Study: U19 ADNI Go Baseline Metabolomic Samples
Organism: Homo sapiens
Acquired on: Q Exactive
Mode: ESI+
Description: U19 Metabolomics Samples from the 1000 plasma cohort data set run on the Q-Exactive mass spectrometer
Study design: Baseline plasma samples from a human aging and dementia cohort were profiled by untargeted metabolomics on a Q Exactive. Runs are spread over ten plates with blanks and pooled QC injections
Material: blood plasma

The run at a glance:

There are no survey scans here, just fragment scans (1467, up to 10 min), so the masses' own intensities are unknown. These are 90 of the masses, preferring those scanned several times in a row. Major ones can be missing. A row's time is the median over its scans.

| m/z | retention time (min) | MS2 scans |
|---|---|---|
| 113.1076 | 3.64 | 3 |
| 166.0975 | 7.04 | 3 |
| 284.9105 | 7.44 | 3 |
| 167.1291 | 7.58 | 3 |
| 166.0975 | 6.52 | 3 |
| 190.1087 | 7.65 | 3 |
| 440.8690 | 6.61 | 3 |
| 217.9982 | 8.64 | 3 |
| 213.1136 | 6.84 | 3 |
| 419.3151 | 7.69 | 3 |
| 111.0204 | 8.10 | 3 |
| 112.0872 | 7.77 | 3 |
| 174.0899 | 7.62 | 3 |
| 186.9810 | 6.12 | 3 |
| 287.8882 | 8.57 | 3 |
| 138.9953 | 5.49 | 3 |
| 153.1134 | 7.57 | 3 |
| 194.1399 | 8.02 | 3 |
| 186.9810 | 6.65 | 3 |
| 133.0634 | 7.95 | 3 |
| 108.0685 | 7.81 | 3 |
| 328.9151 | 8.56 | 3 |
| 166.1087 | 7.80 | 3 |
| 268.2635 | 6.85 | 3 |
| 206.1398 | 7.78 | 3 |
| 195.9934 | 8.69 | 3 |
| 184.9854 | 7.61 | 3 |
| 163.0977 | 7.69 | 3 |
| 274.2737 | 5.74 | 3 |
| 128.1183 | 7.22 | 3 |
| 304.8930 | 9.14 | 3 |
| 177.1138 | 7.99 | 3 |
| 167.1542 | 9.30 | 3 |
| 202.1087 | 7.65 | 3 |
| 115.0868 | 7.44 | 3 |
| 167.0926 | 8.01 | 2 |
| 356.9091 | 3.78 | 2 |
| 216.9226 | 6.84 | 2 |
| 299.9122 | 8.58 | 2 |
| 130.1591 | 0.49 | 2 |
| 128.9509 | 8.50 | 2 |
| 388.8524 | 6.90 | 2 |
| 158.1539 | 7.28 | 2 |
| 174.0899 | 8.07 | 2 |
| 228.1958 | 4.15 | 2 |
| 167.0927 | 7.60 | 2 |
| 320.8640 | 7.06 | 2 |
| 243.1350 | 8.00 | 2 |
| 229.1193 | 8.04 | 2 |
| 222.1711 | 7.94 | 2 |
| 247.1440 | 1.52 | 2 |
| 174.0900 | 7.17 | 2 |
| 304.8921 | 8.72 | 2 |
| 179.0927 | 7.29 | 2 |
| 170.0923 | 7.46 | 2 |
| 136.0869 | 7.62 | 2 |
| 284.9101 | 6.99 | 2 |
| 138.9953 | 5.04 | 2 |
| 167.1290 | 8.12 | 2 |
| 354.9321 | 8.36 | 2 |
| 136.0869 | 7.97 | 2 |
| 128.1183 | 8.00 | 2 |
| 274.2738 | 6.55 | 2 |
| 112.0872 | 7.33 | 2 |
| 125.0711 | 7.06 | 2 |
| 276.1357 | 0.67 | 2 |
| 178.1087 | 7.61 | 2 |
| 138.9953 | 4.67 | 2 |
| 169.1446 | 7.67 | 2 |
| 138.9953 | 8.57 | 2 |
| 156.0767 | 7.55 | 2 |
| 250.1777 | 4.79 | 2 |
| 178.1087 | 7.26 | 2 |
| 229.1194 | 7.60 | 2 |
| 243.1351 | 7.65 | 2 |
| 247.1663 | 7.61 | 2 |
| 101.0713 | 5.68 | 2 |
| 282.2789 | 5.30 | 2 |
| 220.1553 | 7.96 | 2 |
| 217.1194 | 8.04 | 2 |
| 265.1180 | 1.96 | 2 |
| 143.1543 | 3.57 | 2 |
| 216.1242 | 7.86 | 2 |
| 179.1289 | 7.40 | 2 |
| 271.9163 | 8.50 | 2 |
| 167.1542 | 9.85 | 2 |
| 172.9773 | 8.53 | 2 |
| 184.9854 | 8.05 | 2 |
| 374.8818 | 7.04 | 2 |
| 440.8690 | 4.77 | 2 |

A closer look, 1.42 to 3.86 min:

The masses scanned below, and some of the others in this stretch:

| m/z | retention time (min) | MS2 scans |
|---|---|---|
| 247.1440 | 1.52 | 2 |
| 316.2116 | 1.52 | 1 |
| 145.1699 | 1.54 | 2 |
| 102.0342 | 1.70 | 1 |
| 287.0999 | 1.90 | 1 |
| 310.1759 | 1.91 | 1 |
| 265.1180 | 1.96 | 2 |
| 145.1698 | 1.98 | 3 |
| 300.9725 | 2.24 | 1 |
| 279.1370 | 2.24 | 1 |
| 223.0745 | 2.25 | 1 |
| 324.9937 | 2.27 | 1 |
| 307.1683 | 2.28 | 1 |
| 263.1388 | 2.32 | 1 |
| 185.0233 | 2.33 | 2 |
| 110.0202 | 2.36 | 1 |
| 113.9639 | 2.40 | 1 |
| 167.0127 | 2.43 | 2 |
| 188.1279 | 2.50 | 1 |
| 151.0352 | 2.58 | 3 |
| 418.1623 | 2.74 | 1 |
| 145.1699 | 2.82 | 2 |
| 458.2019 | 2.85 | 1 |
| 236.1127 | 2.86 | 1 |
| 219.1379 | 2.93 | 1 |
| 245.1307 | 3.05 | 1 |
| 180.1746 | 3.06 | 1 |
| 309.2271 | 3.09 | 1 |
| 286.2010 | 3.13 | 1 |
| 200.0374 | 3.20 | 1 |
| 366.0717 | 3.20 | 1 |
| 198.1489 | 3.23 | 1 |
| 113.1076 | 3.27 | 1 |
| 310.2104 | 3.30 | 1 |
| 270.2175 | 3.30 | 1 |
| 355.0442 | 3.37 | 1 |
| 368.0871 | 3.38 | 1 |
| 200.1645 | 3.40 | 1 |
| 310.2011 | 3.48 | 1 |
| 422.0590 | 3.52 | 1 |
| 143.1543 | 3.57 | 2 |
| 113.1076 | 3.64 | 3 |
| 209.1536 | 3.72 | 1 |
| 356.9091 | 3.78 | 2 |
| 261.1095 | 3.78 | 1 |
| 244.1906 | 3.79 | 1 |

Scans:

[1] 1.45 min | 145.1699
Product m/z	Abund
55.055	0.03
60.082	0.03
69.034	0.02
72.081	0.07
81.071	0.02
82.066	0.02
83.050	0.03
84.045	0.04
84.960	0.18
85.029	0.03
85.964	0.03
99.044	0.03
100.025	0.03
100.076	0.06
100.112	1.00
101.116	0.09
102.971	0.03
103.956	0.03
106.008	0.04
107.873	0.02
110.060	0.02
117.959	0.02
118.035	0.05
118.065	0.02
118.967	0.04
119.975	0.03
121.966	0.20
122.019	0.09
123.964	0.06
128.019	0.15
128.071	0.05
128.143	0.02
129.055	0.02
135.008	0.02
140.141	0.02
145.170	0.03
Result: Likely formula C8H20N2 ([M+H]+, ion C8H21N2+). Class: Organonitrogen compounds.
Peak formulas, by exact mass:
  72.081 = C4H10N+ loss of C4H11N
  100.112 = C6H14N+ loss of C2H7N
  145.170 = C8H21N2+ precursor

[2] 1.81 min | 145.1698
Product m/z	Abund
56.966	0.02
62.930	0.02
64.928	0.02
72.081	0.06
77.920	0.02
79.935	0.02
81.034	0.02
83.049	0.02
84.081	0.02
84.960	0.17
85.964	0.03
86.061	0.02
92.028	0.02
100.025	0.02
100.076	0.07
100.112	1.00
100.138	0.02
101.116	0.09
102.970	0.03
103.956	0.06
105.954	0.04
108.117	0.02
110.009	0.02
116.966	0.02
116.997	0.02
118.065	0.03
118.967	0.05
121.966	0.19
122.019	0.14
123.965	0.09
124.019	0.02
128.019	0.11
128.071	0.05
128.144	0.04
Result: Likely formula C8H20N2 ([M+H]+, ion C8H21N2+). Class: Organonitrogen compounds.
Peak formulas, by exact mass:
  72.081 = C4H10N+ loss of C4H11N
  100.112 = C6H14N+ loss of C2H7N
  128.144 = C8H18N+ loss of NH3

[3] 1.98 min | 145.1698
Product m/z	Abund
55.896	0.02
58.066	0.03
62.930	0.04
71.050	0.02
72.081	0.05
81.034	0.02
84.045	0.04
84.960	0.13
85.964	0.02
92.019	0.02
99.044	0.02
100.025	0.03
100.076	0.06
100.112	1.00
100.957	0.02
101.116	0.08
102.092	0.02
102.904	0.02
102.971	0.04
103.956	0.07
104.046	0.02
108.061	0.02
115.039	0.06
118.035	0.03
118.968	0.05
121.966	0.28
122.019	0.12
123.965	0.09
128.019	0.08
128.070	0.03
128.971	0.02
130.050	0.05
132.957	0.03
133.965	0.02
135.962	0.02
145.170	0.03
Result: Likely formula C8H20N2 ([M+H]+, ion C8H21N2+). Class: Organonitrogen compounds.
Ranked candidates for C8H20N2 [M+H]+:
  N,N'-diethylbutane-1,4-diamine, CCNCCCCNCC 27%
  something else 73%
Peak formulas, by exact mass:
  72.081 = C4H10N+ loss of C4H11N
  100.112 = C6H14N+ loss of C2H7N
  145.170 = C8H21N2+ precursor

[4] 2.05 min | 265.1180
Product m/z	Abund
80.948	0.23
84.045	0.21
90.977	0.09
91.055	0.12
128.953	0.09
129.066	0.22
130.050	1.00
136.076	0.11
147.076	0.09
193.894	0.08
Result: [M+H]+, C13H16N2O4, c1ccccc1CC(=O)NC(CCC(N)=O)C(=O)O, Phenylacetylglutamine [level 2]. (Organic acids and derivatives / Carboxylic acids and derivatives).
Peak formulas, by exact mass:
  84.045 = C4H6NO+
  91.055 = C7H7+ benzyl/tropylium
  129.066 = C5H9N2O2+
  130.050 = C5H8NO3+
  136.076 = C8H10NO+
  147.076 = C5H11N2O3+

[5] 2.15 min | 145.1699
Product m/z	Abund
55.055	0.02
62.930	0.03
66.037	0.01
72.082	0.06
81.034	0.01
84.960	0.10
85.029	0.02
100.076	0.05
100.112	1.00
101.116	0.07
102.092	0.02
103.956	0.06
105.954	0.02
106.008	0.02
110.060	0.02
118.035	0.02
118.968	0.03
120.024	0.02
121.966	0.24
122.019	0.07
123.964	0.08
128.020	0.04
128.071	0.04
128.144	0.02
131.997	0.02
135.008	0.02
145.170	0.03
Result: Likely formula C8H20N2 ([M+H]+, ion C8H21N2+). Class: Organonitrogen compounds.
Ranked candidates for C8H20N2 [M+H]+:
  N,N'-diethylbutane-1,4-diamine, CCNCCCCNCC 28%
  something else 72%
Peak formulas, by exact mass:
  72.082 = C4H10N+ loss of C4H11N
  100.112 = C6H14N+ loss of C2H7N
  145.170 = C8H21N2+ precursor

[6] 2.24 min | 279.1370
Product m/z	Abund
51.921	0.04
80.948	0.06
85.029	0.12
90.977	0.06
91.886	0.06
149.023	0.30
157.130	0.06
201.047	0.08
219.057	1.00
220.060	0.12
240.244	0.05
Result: Low-mass fragments fit 85.029 C4H5O2+. Candidate ion formulas, none certain: C11H23N2O4S+ 0.39.

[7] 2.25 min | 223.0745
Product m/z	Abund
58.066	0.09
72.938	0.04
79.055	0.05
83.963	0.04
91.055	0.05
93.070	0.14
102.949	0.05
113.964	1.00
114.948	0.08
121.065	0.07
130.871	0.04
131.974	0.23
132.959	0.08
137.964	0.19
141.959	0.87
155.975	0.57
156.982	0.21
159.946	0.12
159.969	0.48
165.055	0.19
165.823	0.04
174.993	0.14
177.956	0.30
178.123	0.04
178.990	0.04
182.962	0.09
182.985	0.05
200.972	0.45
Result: Low-mass fragments fit 121.065 C8H9O+, 93.070 C7H9+.

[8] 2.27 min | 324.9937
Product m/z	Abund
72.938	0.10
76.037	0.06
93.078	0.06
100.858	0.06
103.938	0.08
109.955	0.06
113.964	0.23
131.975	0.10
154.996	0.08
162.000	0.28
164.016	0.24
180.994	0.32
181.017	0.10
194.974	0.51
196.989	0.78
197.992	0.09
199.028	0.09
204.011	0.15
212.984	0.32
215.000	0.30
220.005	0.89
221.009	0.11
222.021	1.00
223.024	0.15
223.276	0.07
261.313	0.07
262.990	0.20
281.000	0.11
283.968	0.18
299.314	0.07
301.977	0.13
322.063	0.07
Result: Probably not a sample metabolite as such: iron adduct ion, FeC11H13N2O4S+.

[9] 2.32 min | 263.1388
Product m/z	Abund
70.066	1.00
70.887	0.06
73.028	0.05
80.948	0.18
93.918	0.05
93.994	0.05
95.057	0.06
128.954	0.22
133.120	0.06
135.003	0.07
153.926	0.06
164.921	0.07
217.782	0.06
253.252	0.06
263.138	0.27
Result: Likely Prolylyphenylalanine, O=C(O)C(Cc1ccccc1)NC(=O)C1CCCN1 or a close isomer (C14H18N2O3, [M+H]+). Class: Carboxylic acids and derivatives.
Peak formulas, by exact mass:
  70.066 = C4H8N+
  73.028 = C3H5O2+
  263.138 = C14H19N2O3+ precursor

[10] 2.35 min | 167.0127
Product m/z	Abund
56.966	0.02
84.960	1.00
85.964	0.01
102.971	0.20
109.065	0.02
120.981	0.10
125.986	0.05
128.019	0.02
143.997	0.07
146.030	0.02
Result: Reads as inorganic or metal-containing ion.

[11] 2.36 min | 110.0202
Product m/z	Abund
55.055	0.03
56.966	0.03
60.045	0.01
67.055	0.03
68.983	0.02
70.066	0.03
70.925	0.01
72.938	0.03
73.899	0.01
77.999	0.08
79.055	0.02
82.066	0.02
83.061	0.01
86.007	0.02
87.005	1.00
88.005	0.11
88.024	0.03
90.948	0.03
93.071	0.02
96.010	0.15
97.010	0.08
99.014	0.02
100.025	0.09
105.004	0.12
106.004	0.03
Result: Reads as inorganic or metal-containing ion.

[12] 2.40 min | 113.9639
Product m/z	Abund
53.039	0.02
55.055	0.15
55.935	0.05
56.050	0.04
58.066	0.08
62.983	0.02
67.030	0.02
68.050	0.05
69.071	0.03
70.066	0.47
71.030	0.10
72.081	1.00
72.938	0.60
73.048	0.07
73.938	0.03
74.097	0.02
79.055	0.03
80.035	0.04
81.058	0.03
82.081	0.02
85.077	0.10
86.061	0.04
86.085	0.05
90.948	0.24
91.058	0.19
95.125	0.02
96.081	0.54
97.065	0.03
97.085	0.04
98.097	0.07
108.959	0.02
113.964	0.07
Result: Probably not a sample metabolite as such: iron adduct ion, FeC2H4NO+. A better scan would help confirm this.

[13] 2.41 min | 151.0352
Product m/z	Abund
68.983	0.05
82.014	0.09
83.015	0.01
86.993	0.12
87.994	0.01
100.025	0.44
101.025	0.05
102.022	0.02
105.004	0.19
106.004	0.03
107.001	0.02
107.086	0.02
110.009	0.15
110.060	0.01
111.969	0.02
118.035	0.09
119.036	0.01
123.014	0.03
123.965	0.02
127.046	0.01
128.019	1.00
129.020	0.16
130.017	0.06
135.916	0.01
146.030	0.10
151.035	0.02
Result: Probably not a sample metabolite as such: magnesium adduct ion, MgC5H7N2O2+.

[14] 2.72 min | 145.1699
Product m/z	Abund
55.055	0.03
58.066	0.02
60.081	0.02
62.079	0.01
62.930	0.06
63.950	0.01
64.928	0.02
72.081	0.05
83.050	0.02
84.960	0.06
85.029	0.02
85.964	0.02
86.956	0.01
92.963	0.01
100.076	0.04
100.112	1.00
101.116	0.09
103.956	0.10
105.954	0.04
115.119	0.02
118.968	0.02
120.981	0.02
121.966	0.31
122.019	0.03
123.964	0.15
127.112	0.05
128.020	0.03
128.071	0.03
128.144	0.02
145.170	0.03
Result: Likely formula C8H20N2 ([M+H]+, ion C8H21N2+). Class: Organonitrogen compounds.
Ranked candidates for C8H20N2 [M+H]+:
  N,N'-diethylbutane-1,4-diamine, CCNCCCCNCC 28%
  something else 72%
Peak formulas, by exact mass:
  72.081 = C4H10N+ loss of C4H11N
  100.112 = C6H14N+ loss of C2H7N
  145.170 = C8H21N2+ precursor

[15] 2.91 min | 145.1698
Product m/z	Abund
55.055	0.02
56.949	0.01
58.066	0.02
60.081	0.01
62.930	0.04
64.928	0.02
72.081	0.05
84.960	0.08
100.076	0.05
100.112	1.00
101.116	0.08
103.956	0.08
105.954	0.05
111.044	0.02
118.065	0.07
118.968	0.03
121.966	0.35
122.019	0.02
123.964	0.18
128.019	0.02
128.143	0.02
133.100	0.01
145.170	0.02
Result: Likely formula C8H20N2 ([M+H]+, ion C8H21N2+). Class: Organonitrogen compounds.
Ranked candidates for C8H20N2 [M+H]+:
  N,N'-diethylbutane-1,4-diamine, CCNCCCCNCC 28%
  something else 72%
Peak formulas, by exact mass:
  72.081 = C4H10N+ loss of C4H11N
  100.112 = C6H14N+ loss of C2H7N
  145.170 = C8H21N2+ precursor

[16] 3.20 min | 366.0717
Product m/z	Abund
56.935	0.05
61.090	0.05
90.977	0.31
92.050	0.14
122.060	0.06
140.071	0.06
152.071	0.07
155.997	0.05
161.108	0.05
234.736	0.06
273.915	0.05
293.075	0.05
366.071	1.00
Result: Ion formula C16H14F2N3O3S+; adduct and structure open. Class: Benzimidazoles.
Peak formulas, by exact mass:
  122.060 = C7H8NO+
  140.071 = C7H10NO2+
  152.071 = C8H10NO2+
  293.075 = C14H14FN2O2S+ loss of C2FNO
  366.071 = C16H14F2N3O3S+ precursor

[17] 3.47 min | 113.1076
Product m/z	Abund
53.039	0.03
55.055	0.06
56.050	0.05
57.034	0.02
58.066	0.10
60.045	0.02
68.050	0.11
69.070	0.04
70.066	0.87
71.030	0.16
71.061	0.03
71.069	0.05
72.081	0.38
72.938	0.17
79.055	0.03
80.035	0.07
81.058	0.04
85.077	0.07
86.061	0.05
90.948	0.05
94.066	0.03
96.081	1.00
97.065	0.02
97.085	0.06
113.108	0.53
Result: Ion formula C6H13N2+; adduct and structure open.
Peak formulas, by exact mass:
  55.055 = C4H7+ loss of C2H6N2
  56.050 = C3H6N+ loss of C3H7N
  58.066 = C3H8N+ loss of C3H5N
  68.050 = C4H6N+ loss of C2H7N
  69.070 = C5H9+ loss of CH4N2
  70.066 = C4H8N+ loss of C2H5N
  72.081 = C4H10N+ loss of C2H3N
  85.077 = C4H9N2+ loss of C2H4
  96.081 = C6H10N+ loss of NH3
  113.108 = C6H13N2+ precursor

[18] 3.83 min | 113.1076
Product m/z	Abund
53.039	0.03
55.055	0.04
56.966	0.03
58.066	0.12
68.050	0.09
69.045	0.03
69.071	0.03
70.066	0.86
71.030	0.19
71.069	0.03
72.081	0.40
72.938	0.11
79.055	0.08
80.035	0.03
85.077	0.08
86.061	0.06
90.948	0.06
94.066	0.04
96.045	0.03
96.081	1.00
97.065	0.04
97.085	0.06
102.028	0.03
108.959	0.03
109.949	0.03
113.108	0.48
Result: Ion formula C6H13N2+; adduct and structure open.
Peak formulas, by exact mass:
  55.055 = C4H7+ loss of C2H6N2
  58.066 = C3H8N+ loss of C3H5N
  68.050 = C4H6N+ loss of C2H7N
  70.066 = C4H8N+ loss of C2H5N
  72.081 = C4H10N+ loss of C2H3N
  85.077 = C4H9N2+ loss of C2H4
  96.081 = C6H10N+ loss of NH3
  113.108 = C6H13N2+ precursor

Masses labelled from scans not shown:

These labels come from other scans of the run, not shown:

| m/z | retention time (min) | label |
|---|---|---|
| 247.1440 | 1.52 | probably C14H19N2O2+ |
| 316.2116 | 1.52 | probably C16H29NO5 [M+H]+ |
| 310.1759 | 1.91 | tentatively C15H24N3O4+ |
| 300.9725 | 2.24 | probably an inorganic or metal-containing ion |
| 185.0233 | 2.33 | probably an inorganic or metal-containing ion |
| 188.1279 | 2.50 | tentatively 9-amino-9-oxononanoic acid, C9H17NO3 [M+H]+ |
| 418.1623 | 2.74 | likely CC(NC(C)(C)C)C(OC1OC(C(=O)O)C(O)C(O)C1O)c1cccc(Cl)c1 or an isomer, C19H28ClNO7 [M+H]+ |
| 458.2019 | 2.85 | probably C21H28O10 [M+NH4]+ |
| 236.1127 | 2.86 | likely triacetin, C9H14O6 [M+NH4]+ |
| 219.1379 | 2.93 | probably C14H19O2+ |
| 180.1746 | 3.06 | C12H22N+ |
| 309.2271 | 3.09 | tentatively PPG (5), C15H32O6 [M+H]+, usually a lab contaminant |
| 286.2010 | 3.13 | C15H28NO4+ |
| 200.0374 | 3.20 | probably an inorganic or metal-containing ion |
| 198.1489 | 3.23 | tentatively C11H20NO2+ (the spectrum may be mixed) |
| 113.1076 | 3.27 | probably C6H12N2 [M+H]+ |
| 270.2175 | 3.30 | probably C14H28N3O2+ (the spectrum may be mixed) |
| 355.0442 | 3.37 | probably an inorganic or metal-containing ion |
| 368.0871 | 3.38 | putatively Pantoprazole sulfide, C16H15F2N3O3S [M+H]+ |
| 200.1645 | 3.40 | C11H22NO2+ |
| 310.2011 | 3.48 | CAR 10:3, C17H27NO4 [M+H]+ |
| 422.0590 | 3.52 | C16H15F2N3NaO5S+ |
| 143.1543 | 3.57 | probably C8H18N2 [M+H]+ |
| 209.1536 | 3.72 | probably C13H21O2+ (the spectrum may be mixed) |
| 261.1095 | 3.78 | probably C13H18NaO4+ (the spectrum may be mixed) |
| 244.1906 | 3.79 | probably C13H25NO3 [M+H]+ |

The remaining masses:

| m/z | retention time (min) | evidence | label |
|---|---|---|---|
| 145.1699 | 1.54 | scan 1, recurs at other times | probably C8H20N2 [M+H]+ (perhaps background, or a peak's tail) |
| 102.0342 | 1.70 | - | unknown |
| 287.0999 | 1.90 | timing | probably [M+Na]+ of the molecule that gives 265.1180 (putatively Phenylacetylglutamine) |
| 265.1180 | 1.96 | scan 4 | putatively Phenylacetylglutamine, C13H16N2O4 [M+H]+ |
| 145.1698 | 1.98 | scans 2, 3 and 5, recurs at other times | probably C8H20N2 [M+H]+ (perhaps background, or a peak's tail) |
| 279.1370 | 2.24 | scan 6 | unknown |
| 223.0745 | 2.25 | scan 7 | unknown |
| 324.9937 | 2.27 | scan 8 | probably an iron adduct ion |
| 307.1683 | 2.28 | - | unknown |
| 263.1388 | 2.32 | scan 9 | likely Prolylyphenylalanine or an isomer, C14H18N2O3 [M+H]+ |
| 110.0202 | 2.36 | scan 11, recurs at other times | probably an inorganic or metal-containing ion (perhaps background, or a peak's tail) |
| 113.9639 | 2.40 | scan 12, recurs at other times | probably an iron adduct ion (perhaps background, or a peak's tail) |
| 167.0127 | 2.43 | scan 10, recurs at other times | probably an inorganic or metal-containing ion (perhaps background, or a peak's tail) |
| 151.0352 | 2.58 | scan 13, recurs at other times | probably a magnesium adduct ion (perhaps background, or a peak's tail) |
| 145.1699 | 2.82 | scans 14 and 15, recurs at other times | probably C8H20N2 [M+H]+ (perhaps background, or a peak's tail) |
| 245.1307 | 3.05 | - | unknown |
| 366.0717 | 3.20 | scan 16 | C16H14F2N3O3S+ |
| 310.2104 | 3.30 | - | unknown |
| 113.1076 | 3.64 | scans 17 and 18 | C6H13N2+ |
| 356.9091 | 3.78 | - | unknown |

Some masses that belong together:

- At 1.96 min, 2 masses probably come from one molecule, putatively Phenylacetylglutamine (C13H16N2O4): 265.1180 [M+H]+ and 287.0999 [M+Na]+.